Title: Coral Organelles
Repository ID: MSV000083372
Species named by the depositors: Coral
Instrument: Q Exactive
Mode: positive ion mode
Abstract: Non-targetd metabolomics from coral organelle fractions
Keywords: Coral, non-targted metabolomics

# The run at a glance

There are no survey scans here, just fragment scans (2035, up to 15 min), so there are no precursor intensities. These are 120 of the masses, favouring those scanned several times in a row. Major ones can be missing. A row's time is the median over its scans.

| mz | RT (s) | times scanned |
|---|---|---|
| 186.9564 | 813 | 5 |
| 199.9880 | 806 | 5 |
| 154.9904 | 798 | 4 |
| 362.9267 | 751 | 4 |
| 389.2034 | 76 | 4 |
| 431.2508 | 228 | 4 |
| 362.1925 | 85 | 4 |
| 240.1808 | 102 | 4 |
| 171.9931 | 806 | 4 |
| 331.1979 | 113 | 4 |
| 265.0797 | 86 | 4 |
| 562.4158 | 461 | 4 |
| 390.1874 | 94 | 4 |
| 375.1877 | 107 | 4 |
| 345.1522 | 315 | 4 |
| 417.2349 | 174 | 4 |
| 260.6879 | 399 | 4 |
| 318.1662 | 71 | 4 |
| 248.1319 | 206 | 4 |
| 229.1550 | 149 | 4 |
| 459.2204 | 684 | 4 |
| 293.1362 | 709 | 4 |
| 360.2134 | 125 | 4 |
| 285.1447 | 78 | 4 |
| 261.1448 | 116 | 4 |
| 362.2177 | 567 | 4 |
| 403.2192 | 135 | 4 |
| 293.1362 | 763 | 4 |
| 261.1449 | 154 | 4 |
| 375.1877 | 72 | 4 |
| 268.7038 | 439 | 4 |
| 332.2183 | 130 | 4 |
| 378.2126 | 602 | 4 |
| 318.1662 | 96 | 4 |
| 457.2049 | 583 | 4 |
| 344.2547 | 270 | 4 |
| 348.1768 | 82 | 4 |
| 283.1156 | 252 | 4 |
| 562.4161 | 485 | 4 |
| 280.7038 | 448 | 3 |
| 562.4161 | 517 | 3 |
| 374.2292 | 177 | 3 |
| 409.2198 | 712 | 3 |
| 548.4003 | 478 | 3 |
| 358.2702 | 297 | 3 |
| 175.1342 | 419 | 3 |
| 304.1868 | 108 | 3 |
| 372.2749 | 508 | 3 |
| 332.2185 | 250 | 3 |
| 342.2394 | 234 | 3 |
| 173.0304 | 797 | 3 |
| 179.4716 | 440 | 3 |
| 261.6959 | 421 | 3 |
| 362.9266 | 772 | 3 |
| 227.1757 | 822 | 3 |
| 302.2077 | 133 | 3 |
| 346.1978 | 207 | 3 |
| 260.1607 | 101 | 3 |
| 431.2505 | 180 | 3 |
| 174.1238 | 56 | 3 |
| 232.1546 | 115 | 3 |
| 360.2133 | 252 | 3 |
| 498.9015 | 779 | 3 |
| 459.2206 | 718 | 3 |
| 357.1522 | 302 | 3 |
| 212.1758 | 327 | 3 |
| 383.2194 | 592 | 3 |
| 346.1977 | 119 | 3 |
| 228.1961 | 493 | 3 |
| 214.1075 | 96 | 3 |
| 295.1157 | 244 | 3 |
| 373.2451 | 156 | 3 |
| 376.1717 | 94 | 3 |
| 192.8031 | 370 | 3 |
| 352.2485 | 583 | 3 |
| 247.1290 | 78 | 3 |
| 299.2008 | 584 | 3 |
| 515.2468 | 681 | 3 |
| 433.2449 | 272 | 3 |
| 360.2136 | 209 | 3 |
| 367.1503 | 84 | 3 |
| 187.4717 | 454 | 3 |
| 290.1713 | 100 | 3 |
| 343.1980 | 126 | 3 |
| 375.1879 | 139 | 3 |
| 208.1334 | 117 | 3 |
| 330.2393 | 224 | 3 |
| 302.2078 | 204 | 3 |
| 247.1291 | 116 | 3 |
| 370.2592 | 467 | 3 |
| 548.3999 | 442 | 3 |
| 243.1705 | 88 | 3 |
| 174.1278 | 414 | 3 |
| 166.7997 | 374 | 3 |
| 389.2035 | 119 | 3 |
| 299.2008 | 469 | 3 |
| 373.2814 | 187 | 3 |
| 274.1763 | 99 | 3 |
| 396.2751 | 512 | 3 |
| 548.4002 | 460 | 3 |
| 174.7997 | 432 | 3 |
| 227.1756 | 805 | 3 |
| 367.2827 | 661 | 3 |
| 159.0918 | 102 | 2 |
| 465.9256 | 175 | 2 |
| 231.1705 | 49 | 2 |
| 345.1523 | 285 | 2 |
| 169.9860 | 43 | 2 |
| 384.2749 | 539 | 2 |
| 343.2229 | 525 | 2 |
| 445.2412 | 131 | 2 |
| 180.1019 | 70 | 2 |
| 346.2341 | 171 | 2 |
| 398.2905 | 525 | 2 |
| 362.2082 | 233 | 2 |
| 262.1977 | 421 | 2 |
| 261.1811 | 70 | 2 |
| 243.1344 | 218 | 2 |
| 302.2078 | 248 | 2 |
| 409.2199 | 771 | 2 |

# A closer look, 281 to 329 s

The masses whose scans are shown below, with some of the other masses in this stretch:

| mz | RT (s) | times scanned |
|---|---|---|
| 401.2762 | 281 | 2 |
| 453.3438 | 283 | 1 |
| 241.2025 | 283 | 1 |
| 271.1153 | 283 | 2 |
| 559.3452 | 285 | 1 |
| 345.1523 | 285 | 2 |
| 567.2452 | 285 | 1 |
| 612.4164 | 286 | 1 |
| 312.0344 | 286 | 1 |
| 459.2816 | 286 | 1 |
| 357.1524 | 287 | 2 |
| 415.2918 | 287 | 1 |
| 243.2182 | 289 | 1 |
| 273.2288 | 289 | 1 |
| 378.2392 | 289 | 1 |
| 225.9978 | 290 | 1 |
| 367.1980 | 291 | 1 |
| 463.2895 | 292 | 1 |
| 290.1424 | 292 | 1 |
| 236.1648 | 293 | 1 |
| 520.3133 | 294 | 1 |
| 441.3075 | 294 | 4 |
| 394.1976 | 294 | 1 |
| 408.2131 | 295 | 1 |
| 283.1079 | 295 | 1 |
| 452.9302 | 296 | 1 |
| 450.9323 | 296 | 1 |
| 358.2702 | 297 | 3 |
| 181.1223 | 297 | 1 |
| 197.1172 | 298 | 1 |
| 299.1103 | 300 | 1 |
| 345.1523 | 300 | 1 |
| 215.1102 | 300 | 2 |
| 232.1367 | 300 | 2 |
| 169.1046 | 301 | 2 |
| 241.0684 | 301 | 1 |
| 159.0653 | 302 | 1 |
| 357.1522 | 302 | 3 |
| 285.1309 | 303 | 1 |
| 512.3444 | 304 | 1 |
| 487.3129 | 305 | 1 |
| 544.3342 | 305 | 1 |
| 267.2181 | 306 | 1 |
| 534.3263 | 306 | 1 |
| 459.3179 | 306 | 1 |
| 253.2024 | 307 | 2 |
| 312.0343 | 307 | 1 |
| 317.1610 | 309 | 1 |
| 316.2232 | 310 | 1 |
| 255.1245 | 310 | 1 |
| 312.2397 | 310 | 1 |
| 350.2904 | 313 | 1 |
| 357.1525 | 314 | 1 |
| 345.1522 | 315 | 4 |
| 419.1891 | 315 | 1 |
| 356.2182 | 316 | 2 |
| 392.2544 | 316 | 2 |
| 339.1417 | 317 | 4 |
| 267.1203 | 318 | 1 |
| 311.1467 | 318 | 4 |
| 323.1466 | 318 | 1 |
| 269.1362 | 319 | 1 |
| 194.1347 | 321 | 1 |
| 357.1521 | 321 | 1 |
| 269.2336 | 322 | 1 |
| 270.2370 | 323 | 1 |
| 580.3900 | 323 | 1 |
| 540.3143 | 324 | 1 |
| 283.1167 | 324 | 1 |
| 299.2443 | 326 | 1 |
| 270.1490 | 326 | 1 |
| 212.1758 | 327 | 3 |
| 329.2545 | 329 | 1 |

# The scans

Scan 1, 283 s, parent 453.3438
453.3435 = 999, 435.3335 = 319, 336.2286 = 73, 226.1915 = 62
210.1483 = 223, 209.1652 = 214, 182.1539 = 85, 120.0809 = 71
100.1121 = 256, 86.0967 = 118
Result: Ion formula C24H45N4O4+; adduct and structure open.
Peaks: 86.0967 C5H12N+ | 100.1121 C6H14N+ | 120.0809 C8H10N+ | 182.1539 C11H20NO+ | 209.1652 C12H21N2O+ | 210.1483 C12H20NO2+ | 226.1915 C12H24N3O+ | 336.2286 C18H30N3O3+ | 435.3335 C24H43N4O3+ (H2O lost) | 453.3435 C24H45N4O4+ (precursor)

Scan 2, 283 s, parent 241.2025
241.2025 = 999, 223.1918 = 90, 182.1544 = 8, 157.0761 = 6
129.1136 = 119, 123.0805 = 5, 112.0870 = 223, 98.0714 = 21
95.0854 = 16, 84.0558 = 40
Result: Likely formula C12H24N4O ([M+H]+, ion C12H25N4O+).
Peaks: 84.0558 C3H6N3+ | 95.0854 C7H11+ | 98.0714 C4H8N3+ | 112.0870 C5H10N3+ | 129.1136 C5H13N4+ | 223.1918 C12H23N4+ (H2O lost) | 241.2025 C12H25N4O+ (precursor)

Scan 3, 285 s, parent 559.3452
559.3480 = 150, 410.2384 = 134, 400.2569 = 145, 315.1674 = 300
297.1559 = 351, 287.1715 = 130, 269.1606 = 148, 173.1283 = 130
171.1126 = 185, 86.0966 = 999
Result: Likely formula C25H46N6O8 ([M+H]+, ion C25H47N6O8+).
Peaks: 86.0966 C5H12N+ | 171.1126 C8H15N2O2+ | 173.1283 C8H17N2O2+ | 287.1715 C12H23N4O4+ | 297.1559 C13H21N4O4+ | 315.1674 C13H23N4O5+ | 559.3480 C25H47N6O8+ (precursor)

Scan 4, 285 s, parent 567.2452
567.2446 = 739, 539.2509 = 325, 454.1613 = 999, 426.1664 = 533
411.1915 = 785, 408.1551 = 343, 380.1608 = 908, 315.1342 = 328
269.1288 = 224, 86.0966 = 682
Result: Likely formula C29H34N4O8 ([M+H]+, ion C29H35N4O8+).
Peaks: 86.0966 C5H12N+ | 269.1288 C16H17N2O2+ | 315.1342 C17H19N2O4+ | 380.1608 C21H22N3O4+ | 408.1551 C22H22N3O5+ | 411.1915 C23H27N2O5+ | 426.1664 C22H24N3O6+ | 454.1613 C23H24N3O7+ | 539.2509 C28H35N4O7+ (CO lost) | 567.2446 C29H35N4O8+ (precursor)

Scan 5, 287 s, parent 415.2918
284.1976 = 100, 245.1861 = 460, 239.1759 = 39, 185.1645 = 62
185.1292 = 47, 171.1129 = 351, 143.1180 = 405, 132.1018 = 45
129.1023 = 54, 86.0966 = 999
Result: Likely formula C20H38N4O5 ([M+H]+, ion C20H39N4O5+).
Peaks: 86.0966 C5H12N+ | 129.1023 C6H13N2O+ | 132.1018 C6H14NO2+ | 143.1180 C7H15N2O+ | 171.1129 C8H15N2O2+ | 185.1292 C9H17N2O2+ | 185.1645 C10H21N2O+ | 245.1861 C12H25N2O3+ | 284.1976 C14H26N3O3+

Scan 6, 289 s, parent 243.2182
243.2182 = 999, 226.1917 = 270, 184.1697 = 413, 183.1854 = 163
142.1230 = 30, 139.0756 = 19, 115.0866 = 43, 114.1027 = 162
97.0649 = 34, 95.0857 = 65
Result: Likely formula C12H26N4O ([M+H]+, ion C12H27N4O+).
Peaks: 95.0857 C7H11+ | 97.0649 C6H9O+ | 114.1027 C5H12N3+ | 115.0866 C5H11N2O+ | 142.1230 C8H16NO+ | 183.1854 C11H23N2+ (CH4N2O lost) | 184.1697 C11H22NO+ (CH5N3 lost) | 226.1917 C12H24N3O+ (NH3 lost) | 243.2182 C12H27N4O+ (precursor)

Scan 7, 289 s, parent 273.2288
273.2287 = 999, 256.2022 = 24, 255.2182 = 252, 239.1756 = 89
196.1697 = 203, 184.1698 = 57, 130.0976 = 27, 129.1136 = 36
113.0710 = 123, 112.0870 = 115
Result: Ion formula C13H29N4O2+; adduct and structure open.
Peaks: 112.0870 C5H10N3+ | 113.0710 C5H9N2O+ | 129.1136 C5H13N4+ | 130.0976 C5H12N3O+ | 184.1698 C11H22NO+ (C2H7N3O lost) | 196.1697 C12H22NO+ (CH7N3O lost) | 255.2182 C13H27N4O+ (H2O lost) | 256.2022 C13H26N3O2+ (NH3 lost) | 273.2287 C13H29N4O2+ (precursor)

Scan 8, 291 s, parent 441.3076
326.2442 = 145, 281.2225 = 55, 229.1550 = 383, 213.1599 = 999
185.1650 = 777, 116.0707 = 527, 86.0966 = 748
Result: Likely formula C22H40N4O5 ([M+H]+, ion C22H41N4O5+).
Peaks: 86.0966 C5H12N+ | 116.0707 C5H10NO2+ | 185.1650 C10H21N2O+ | 213.1599 C11H21N2O2+ | 229.1550 C11H21N2O3+ | 281.2225 C16H29N2O2+ | 326.2442 C17H32N3O3+

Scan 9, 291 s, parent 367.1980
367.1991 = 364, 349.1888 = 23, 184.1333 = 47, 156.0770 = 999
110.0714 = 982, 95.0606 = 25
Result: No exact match. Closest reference: FA 8:1 amide of histidine ([M+H]+ 280.1656), shifted by +87.0320 (+C3H5NO2). So [M+H]+ of C17H26N4O5. The scaffold is a hypothesis.
Peaks: 95.0606 C5H7N2+ | 110.0714 C5H8N3+ | 156.0770 C6H10N3O2+ | 184.1333 C10H18NO2+ | 367.1991 C17H27N4O5+ (precursor)

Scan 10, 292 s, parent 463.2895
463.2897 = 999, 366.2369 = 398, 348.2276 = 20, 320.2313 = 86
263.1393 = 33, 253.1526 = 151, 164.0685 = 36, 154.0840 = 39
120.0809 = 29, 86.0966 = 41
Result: Appears at about the same time as scan 8, and together they fit one molecule, C22H40N4O5, as [M+H]+ there and [M+Na]+ here. That would make the ion C22H40N4NaO5+.
Peaks: 86.0966 C5H12N+ | 120.0809 C8H10N+ | 154.0840 C6H13NNaO2+ | 164.0685 C7H11NNaO2+ | 253.1526 C11H22N2NaO3+ | 263.1393 C14H19N2O3+ | 320.2313 C16H31N3NaO2+ | 366.2369 C17H33N3NaO4+ (C5H7NO lost) | 463.2897 C22H40N4NaO5+ (precursor)

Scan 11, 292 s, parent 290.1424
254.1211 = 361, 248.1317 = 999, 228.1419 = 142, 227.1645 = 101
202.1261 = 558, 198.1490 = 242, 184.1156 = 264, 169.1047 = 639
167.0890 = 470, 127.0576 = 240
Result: Likely formula C13H23NO4S ([M+H]+, ion C13H24NO4S+).
Peaks: 127.0576 C7H11S+ | 167.0890 C10H15S+ | 169.1047 C10H17S+ | 184.1156 C10H18NS+ | 198.1490 C11H20NO2+ (C2H4O2S lost) | 202.1261 C10H20NOS+ (C3H4O3 lost) | 227.1645 C13H23O3+ (HNOS lost) | 228.1419 C12H22NOS+ (CH2O3 lost) | 248.1317 C11H22NO3S+ (C2H2O lost) | 254.1211 C13H20NO2S+ (2 H2O lost)

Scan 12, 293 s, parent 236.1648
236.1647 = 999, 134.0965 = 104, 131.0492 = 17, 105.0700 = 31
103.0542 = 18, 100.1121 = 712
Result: Ion formula C14H22NO2+; adduct and structure open. May be an in-source fragment.
Peaks: 100.1121 C6H14N+ | 105.0700 C8H9+ | 134.0965 C9H12N+ | 236.1647 C14H22NO2+ (precursor)

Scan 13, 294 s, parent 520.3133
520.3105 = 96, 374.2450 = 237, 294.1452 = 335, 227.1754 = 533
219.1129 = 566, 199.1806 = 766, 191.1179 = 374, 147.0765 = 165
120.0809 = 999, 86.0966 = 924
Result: Likely formula C26H41N5O6 ([M+H]+, ion C26H42N5O6+).
Peaks: 86.0966 C5H12N+ | 120.0809 C8H10N+ | 147.0765 C5H11N2O3+ | 191.1179 C11H15N2O+ | 199.1806 C11H23N2O+ | 219.1129 C12H15N2O2+ | 227.1754 C12H23N2O2+ | 294.1452 C14H20N3O4+ | 374.2450 C21H32N3O3+ | 520.3105 C26H42N5O6+ (precursor)

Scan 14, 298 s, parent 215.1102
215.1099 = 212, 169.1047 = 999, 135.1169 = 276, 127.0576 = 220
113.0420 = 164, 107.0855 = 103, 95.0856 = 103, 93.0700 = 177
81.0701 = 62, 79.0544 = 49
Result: Ion formula C11H19O2S+; adduct and structure open.
Peaks: 79.0544 C6H7+ | 81.0701 C6H9+ | 93.0700 C7H9+ | 95.0856 C7H11+ | 107.0855 C8H11+ | 113.0420 C6H9S+ | 127.0576 C7H11S+ (C4H8O2 lost) | 135.1169 C10H15+ (CH4O2S lost) | 169.1047 C10H17S+ (CH2O2 lost) | 215.1099 C11H19O2S+ (precursor)

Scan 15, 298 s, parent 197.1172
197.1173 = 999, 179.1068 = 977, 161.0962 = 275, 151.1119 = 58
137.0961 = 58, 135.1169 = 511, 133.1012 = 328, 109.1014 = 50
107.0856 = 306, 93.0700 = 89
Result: Level 2: Loliolide | C11H16O3 | [M+H]+ | CC1(C)CC(O)CC2(C)OC(=O)C=C12.
Peaks: 93.0700 C7H9+ | 107.0856 C8H11+ (C3H6O3 lost) | 109.1014 C8H13+ (C3H4O3 lost) | 133.1012 C10H13+ (CH2O2 + H2O lost) | 135.1169 C10H15+ (CH2O3 lost) | 137.0961 C9H13O+ (C2H4O2 lost) | 151.1119 C10H15O+ (CH2O2 lost) | 161.0962 C11H13O+ (2 H2O lost) | 179.1068 C11H15O2+ (H2O lost) | 197.1173 C11H17O3+ (precursor)

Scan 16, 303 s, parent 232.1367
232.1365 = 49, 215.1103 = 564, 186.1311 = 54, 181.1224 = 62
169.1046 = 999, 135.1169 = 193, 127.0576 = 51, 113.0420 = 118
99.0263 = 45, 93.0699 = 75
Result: Ion formula C11H22NO2S+; adduct and structure open.
Peaks: 93.0699 C7H9+ | 99.0263 C5H7S+ | 113.0420 C6H9S+ | 127.0576 C7H11S+ | 135.1169 C10H15+ | 169.1046 C10H17S+ (CH5NO2 lost) | 181.1224 C11H17O2+ | 186.1311 C10H20NS+ (CH2O2 lost) | 215.1103 C11H19O2S+ (NH3 lost) | 232.1365 C11H22NO2S+ (precursor)

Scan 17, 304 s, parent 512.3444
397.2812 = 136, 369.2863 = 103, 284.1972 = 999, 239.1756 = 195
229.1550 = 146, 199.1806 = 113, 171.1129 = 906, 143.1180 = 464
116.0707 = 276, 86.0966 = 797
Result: Likely formula C25H45N5O6 ([M+H]+, ion C25H46N5O6+).
Peaks: 86.0966 C5H12N+ | 116.0707 C5H10NO2+ | 143.1180 C7H15N2O+ | 171.1129 C8H15N2O2+ | 199.1806 C11H23N2O+ | 229.1550 C11H21N2O3+ | 239.1756 C13H23N2O2+ | 284.1972 C14H26N3O3+ | 369.2863 C19H37N4O3+ | 397.2812 C20H37N4O4+

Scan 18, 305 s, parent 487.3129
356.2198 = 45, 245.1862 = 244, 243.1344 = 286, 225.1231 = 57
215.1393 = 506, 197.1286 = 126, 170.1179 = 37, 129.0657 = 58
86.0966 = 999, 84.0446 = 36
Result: Likely formula C23H42N4O7 ([M+H]+, ion C23H43N4O7+).
Peaks: 86.0966 C5H12N+ | 129.0657 C5H9N2O2+ | 197.1286 C10H17N2O2+ | 215.1393 C10H19N2O3+ | 225.1231 C11H17N2O3+ | 243.1344 C11H19N2O4+ | 245.1862 C12H25N2O3+

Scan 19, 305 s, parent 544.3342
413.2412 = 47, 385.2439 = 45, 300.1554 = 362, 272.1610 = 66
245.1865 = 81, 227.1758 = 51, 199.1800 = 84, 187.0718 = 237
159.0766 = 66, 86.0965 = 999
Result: Likely formula C25H45N5O8 ([M+H]+, ion C25H46N5O8+).
Peaks: 86.0965 C5H12N+ | 159.0766 C6H11N2O3+ | 187.0718 C7H11N2O4+ | 199.1800 C11H23N2O+ | 227.1758 C12H23N2O2+ | 245.1865 C12H25N2O3+ | 272.1610 C12H22N3O4+ | 300.1554 C13H22N3O5+ | 385.2439 C18H33N4O5+

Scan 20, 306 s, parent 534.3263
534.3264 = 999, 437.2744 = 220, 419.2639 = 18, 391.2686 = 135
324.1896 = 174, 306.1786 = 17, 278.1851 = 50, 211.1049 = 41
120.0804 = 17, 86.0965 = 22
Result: Elutes with scan 17, and the two masses fit one molecule, C25H45N5O6, as [M+H]+ there and [M+Na]+ here. The ion is then C25H45N5NaO6+.
Peaks: 86.0965 C5H12N+ | 120.0804 C8H10N+ | 211.1049 C8H16N2NaO3+ | 306.1786 C14H25N3NaO3+ | 324.1896 C14H27N3NaO4+ | 391.2686 C19H36N4NaO3+ | 419.2639 C20H36N4NaO4+ | 437.2744 C20H38N4NaO5+ (C5H7NO lost) | 534.3264 C25H45N5NaO6+ (precursor)

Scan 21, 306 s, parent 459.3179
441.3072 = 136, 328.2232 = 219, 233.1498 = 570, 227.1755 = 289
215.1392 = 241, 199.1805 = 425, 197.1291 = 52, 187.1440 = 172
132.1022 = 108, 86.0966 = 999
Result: Likely formula C22H42N4O6 ([M+H]+, ion C22H43N4O6+).
Peaks: 86.0966 C5H12N+ | 132.1022 C6H14NO2+ | 187.1440 C9H19N2O2+ | 197.1291 C10H17N2O2+ | 199.1805 C11H23N2O+ | 215.1392 C10H19N2O3+ | 227.1755 C12H23N2O2+ | 233.1498 C10H21N2O4+ | 328.2232 C16H30N3O4+ | 441.3072 C22H41N4O5+ (H2O lost)

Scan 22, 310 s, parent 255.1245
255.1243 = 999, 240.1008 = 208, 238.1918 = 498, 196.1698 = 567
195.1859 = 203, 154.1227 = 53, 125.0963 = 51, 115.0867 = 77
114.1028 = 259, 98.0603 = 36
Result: Low-mass fragments fit 154.1227 C9H16NO+, 125.0963 C8H13O+, 115.0867 C5H11N2O+, 114.1028 C5H12N3+, 98.0603 C5H8NO+.

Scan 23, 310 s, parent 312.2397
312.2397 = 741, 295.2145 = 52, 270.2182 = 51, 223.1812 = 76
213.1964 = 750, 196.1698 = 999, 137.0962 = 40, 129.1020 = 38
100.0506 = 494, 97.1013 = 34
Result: Formula C15H29N5O2 ([M+H]+), rings plus double bonds: 4. No structure assigned.
Peaks: 100.0506 C3H6N3O+ | 137.0962 C9H13O+ | 196.1698 C12H22NO+ | 213.1964 C12H25N2O+ (C3H5N3O lost) | 223.1812 C13H23N2O+ (C2H7N3O lost) | 270.2182 C14H28N3O2+ (CH2N2 lost) | 312.2397 C15H30N5O2+ (precursor)

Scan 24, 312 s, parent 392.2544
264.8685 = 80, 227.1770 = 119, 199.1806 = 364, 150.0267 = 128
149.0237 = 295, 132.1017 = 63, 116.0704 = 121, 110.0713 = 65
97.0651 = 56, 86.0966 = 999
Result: Tentatively Leu-Leu-Phe, CC(C)CC(N)C(=O)NC(CC(C)C)C(=O)NC(Cc1ccccc1)C(=O)O or a related isomer (C21H33N3O4, [M+H]+).
Peaks: 86.0966 C5H12N+ | 97.0651 C6H9O+ | 110.0713 C5H8N3+ | 116.0704 C5H10NO2+ | 132.1017 C6H14NO2+ | 149.0237 C8H5O3+ | 199.1806 C11H23N2O+
Chance of each structure for C21H33N3O4 [M+H]+: Leu-Leu-Phe, CC(C)CC(N)C(=O)NC(CC(C)C)C(=O)NC(Cc1ccccc1)C(=O)O, p=21% | Ile-Leu-Phe, CCC(C)C(N)C(=O)NC(CC(C)C)C(=O)NC(Cc1ccccc1)C(=O)O, p=5% | Leu-Ile-Phe, CCC(C)C(NC(=O)C(N)CC(C)C)C(=O)NC(Cc1ccccc1)C(=O)O, p=5% | Ile-Ile-Phe, CCC(C)C(N)C(=O)NC(C(=O)NC(Cc1ccccc1)C(=O)O)C(C)CC, p=4% | not listed, p=65%

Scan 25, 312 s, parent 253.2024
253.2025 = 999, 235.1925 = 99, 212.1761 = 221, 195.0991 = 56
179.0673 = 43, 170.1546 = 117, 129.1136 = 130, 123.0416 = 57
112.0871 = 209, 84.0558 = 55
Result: Best ion formula, uncertain: C13H25N4O+.
Peaks: 84.0558 C3H6N3+ | 112.0871 C5H10N3+ | 129.1136 C5H13N4+ | 170.1546 C10H20NO+ (C3H5N3 lost) | 212.1761 C11H22N3O+ (C2H3N lost) | 235.1925 C13H23N4+ (H2O lost) | 253.2025 C13H25N4O+ (precursor)

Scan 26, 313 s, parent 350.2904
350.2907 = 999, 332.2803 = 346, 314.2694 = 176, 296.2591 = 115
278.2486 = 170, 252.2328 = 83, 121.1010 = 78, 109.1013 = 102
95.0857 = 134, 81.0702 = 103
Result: Likely formula C18H39NO5 ([M+H]+, ion C18H40NO5+).
Peaks: 81.0702 C6H9+ | 95.0857 C7H11+ | 109.1013 C8H13+ | 121.1010 C9H13+ | 252.2328 C16H30NO+ | 278.2486 C18H32NO+ | 296.2591 C18H34NO2+ (3 H2O lost) | 314.2694 C18H36NO3+ (2 H2O lost) | 332.2803 C18H38NO4+ (H2O lost) | 350.2907 C18H40NO5+ (precursor)

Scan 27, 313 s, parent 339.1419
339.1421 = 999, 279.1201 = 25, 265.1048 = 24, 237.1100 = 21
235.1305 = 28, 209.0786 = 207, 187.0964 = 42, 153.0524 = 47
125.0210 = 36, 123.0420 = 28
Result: Mass differences fit C2H4O2 to 279.1201.

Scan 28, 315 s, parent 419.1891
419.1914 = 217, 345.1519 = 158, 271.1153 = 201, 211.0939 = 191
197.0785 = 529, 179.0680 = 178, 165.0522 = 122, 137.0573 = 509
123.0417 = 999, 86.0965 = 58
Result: Candidate ion formulas, none certain: C17H32NaO10+ 0.74. The first would be C17H32O10 as [M+Na]+. If C17H32NaO10+: fragments: 345.1519 C14H26NaO8+, 271.1153 C11H20NaO6+, 211.0939 C9H16NaO4+, 197.0785 C8H14NaO4+, 179.0680 C8H12NaO3+, 165.0522 C7H10NaO3+, 137.0573 C6H10NaO2+, 123.0417 C5H8NaO2+.

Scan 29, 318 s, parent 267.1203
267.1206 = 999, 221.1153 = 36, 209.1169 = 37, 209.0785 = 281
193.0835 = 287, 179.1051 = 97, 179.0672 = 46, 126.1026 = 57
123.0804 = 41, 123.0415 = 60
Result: Best ion formula, uncertain: C12H20NaO5+.
Peaks: 123.0415 C5H8NaO2+ | 123.0804 C8H11O+ | 179.0672 C8H12NaO3+ (C4H8O2 lost) | 179.1051 C9H16NaO2+ (C3H4O3 lost) | 193.0835 C9H14NaO3+ (C3H6O2 lost) | 209.0785 C9H14NaO4+ (C3H6O lost) | 209.1169 C12H17O3+ | 221.1153 C11H18NaO3+ (CH2O2 lost) | 267.1206 C12H20NaO5+ (precursor)

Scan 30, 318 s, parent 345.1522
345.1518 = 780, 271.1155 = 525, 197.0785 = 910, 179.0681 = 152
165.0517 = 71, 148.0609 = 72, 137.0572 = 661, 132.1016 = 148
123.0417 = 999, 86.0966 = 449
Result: Low-mass fragments fit 148.0609 C5H10NO4+, 132.1016 C6H14NO2+, 86.0966 C5H12N+. Often a marker: 86.0966 (leucine or isoleucine immonium); isomers are possible.

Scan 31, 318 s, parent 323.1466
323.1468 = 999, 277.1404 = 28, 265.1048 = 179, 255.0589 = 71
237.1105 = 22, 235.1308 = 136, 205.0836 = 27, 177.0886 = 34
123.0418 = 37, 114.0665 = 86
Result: Candidate ion formulas, none certain: C13H19N6O4+ 0.84. The first would be C13H18N6O4 as [M+H]+. If C13H19N6O4+: assigned ions: 277.1404 C12H17N6O2+, 265.1048 C10H13N6O3+, 237.1105 C9H13N6O2+, 235.1308 C10H15N6O+, 205.0836 C8H9N6O+, 177.0886 C7H9N6+, 114.0665 C4H8N3O+. Mass differences fit CH2O2 to 277.1404, C6H10O4 to 177.0886.

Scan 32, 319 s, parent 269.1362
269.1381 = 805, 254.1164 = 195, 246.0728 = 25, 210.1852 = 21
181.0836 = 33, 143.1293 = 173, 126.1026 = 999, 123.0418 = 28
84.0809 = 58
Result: Ion formula C12H22NaO5+; adduct and structure open. A better scan would help confirm this.

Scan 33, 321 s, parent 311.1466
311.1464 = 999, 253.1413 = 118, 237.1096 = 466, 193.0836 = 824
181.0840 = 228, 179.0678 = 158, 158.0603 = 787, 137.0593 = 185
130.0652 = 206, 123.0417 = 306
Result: Likely formula C14H24O6 ([M+Na]+, ion C14H24NaO6+).
Peaks: 123.0417 C5H8NaO2+ | 137.0593 C8H9O2+ | 179.0678 C8H12NaO3+ | 181.0840 C8H14NaO3+ | 193.0836 C9H14NaO3+ | 237.1096 C11H18NaO4+ (C3H6O2 lost) | 253.1413 C12H22NaO4+ (C2H2O2 lost) | 311.1464 C14H24NaO6+ (precursor)

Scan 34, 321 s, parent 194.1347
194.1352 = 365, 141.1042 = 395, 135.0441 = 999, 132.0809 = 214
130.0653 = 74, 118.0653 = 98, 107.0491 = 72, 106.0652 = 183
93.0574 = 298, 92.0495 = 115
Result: No annotation.

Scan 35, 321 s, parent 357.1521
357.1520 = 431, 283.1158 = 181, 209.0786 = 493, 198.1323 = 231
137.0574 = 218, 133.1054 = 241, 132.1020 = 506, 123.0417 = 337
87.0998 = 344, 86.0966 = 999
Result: Low-mass fragments fit 132.1020 C6H14NO2+, 86.0966 C5H12N+. Often a marker: 86.0966 (leucine or isoleucine immonium); isomers are possible.

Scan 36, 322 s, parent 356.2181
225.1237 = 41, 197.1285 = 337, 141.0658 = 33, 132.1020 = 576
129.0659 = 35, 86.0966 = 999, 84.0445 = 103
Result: Ion formula C17H30N3O5+; adduct and structure open.
Peaks: 84.0445 C4H6NO+ | 86.0966 C5H12N+ | 132.1020 C6H14NO2+ | 197.1285 C10H17N2O2+ | 225.1237 C11H17N2O3+

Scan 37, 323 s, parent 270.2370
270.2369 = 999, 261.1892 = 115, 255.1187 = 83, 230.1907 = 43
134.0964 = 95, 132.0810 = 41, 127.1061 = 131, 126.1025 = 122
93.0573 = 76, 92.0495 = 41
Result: Not annotated.

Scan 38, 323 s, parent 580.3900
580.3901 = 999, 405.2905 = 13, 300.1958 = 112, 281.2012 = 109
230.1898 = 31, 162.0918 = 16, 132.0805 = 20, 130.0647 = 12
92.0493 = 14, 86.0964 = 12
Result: Low-mass fragments fit 132.0805 C9H10N+, 92.0493 C6H6N+, 86.0964 C5H12N+.

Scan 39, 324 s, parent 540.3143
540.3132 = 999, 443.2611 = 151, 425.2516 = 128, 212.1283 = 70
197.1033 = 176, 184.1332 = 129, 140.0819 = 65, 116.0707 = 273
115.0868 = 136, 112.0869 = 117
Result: Likely formula C24H41N7O7 ([M+H]+, ion C24H42N7O7+).
Peaks: 112.0869 C5H10N3+ | 115.0868 C5H11N2O+ | 116.0707 C5H10NO2+ | 140.0819 C6H10N3O+ | 184.1332 C10H18NO2+ | 197.1033 C8H13N4O2+ | 212.1283 C11H18NO3+ | 425.2516 C19H33N6O5+ | 443.2611 C19H35N6O6+ (C5H7NO lost) | 540.3132 C24H42N7O7+ (precursor)

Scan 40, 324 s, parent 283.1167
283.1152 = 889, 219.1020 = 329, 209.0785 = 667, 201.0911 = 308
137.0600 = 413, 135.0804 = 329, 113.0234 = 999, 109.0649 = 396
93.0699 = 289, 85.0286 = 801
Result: Low-mass fragments fit 137.0600 C8H9O2+, 135.0804 C9H11O+, 113.0234 C5H5O3+, 109.0649 C7H9O+, 93.0699 C7H9+, 85.0286 C4H5O2+.

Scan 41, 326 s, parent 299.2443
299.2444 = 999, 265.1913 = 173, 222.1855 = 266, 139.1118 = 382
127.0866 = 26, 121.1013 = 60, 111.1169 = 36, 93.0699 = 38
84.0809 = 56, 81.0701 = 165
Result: Best formula C15H30N4O2 as [M+H]+; not identified further.
Peaks: 81.0701 C6H9+ | 84.0809 C5H10N+ | 93.0699 C7H9+ | 111.1169 C8H15+ | 121.1013 C9H13+ | 127.0866 C6H11N2O+ | 139.1118 C9H15O+ | 222.1855 C14H24NO+ (CH7N3O lost) | 299.2444 C15H31N4O2+ (precursor)

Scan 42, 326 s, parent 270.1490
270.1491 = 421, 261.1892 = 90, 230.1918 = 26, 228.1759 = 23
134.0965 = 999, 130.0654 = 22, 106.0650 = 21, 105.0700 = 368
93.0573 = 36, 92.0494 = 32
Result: Likely formula C17H19NO2 ([M+H]+, ion C17H20NO2+).
Peaks: 105.0700 C8H9+ | 134.0965 C9H12N+ | 270.1491 C17H20NO2+ (precursor)
Chance of each structure for C17H19NO2 [M+H]+: 4-[2-(3-phenylprop-2-enylamino)ethyl]benzene-1,2-diol, Oc1ccc(CCNCC=Cc2ccccc2)cc1O, p=26% | 3-phenyl-2-(2-phenylethylamino)propanoic acid, O=C(O)C(Cc1ccccc1)NCCc1ccccc1, p=8% | 2-phenyl-3-(2-phenylethylamino)propanoic acid, O=C(O)C(CNCCc1ccccc1)c1ccccc1, p=7% | not listed, p=59%

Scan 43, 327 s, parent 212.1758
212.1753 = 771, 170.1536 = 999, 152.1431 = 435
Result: Ion formula C11H22N3O+; adduct and structure open.
Peaks: 152.1431 C10H18N+ (CH4N2O lost) | 170.1536 C10H20NO+ (CH2N2 lost) | 212.1753 C11H22N3O+ (precursor)

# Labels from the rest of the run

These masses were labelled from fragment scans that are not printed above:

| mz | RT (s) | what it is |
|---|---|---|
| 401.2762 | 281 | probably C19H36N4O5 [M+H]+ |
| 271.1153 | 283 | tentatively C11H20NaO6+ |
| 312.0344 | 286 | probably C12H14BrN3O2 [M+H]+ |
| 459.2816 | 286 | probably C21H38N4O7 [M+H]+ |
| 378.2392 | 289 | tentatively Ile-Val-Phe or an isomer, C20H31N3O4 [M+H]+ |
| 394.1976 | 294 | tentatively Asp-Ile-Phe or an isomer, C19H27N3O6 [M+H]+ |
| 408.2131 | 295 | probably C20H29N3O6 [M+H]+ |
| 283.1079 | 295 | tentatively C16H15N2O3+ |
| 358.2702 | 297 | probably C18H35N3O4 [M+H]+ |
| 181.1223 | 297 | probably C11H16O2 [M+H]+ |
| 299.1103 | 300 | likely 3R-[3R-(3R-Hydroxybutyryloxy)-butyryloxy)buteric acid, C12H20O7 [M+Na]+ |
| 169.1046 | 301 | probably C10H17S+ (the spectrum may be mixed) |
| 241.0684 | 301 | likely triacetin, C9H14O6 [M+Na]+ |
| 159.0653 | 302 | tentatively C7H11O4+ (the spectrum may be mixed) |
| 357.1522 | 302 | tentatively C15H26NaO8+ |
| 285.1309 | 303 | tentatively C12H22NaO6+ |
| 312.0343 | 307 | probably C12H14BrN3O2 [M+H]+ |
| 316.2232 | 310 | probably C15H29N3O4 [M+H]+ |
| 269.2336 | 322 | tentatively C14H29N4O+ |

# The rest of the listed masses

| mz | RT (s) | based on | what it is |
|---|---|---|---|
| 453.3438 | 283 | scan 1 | C24H45N4O4+ |
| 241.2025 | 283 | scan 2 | probably C12H24N4O [M+H]+ |
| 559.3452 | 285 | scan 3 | probably C25H46N6O8 [M+H]+ |
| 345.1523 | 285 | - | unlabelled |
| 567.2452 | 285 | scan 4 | probably C29H34N4O8 [M+H]+ |
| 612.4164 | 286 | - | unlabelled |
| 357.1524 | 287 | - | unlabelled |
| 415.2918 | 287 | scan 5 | probably C20H38N4O5 [M+H]+ |
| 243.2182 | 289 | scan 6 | probably C12H26N4O [M+H]+ |
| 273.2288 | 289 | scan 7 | C13H29N4O2+ |
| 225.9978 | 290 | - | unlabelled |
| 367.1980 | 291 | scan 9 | probably C17H26N4O5 [M+H]+ |
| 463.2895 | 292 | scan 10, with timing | probably [M+Na]+ of the molecule that gives 441.3075 (C22H40N4O5) |
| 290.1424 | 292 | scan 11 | probably C13H23NO4S [M+H]+ |
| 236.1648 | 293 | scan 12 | C14H22NO2+ |
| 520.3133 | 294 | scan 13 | probably C26H41N5O6 [M+H]+ |
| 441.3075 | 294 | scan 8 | probably C22H40N4O5 [M+H]+ |
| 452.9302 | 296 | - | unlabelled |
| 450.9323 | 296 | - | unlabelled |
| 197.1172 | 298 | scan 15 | putatively Loliolide, C11H16O3 [M+H]+ |
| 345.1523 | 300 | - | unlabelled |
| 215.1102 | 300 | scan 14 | C11H19O2S+ |
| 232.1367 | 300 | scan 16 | C11H22NO2S+ |
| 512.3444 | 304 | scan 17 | probably C25H45N5O6 [M+H]+ |
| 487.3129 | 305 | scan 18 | probably C23H42N4O7 [M+H]+ |
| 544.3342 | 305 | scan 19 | probably C25H45N5O8 [M+H]+ |
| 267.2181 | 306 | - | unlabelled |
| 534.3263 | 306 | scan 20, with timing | probably [M+Na]+ of the molecule that gives 512.3444 (C25H45N5O6) |
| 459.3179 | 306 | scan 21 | probably C22H42N4O6 [M+H]+ |
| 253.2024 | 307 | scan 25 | tentatively C13H25N4O+ |
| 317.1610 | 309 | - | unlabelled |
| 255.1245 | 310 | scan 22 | unlabelled |
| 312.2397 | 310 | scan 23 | probably C15H29N5O2 [M+H]+ |
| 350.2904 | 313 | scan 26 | probably C18H39NO5 [M+H]+ |
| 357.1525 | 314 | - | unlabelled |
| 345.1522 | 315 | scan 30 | unlabelled |
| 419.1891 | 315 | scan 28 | unlabelled |
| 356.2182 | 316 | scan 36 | C17H30N3O5+ |
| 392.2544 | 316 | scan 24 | tentatively Leu-Leu-Phe or an isomer, C21H33N3O4 [M+H]+ |
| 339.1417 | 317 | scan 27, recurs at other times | unlabelled (perhaps background, or a peak's tail) |
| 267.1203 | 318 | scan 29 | tentatively C12H20NaO5+ |
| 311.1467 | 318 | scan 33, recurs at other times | probably C14H24O6 [M+Na]+ (perhaps background, or a peak's tail) |
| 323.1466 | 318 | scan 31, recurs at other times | unlabelled (perhaps background, or a peak's tail) |
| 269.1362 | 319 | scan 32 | probably C12H22NaO5+ |
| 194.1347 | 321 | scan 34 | unlabelled |
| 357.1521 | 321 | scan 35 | unlabelled |
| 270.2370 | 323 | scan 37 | unlabelled |
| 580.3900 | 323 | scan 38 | unlabelled |
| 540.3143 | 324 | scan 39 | probably C24H41N7O7 [M+H]+ |
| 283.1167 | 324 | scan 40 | unlabelled |
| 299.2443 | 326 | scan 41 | probably C15H30N4O2 [M+H]+ |
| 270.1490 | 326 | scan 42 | probably C17H19NO2 [M+H]+ |
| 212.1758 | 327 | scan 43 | C11H22N3O+ |
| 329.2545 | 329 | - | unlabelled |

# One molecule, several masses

- At 294 s, 2 masses probably come from one molecule, C22H40N4O5: 441.3075 [M+H]+ and 463.2895 [M+Na]+.
- At 304 s, 2 masses probably come from one molecule, C25H45N5O6: 512.3444 [M+H]+ and 534.3263 [M+Na]+.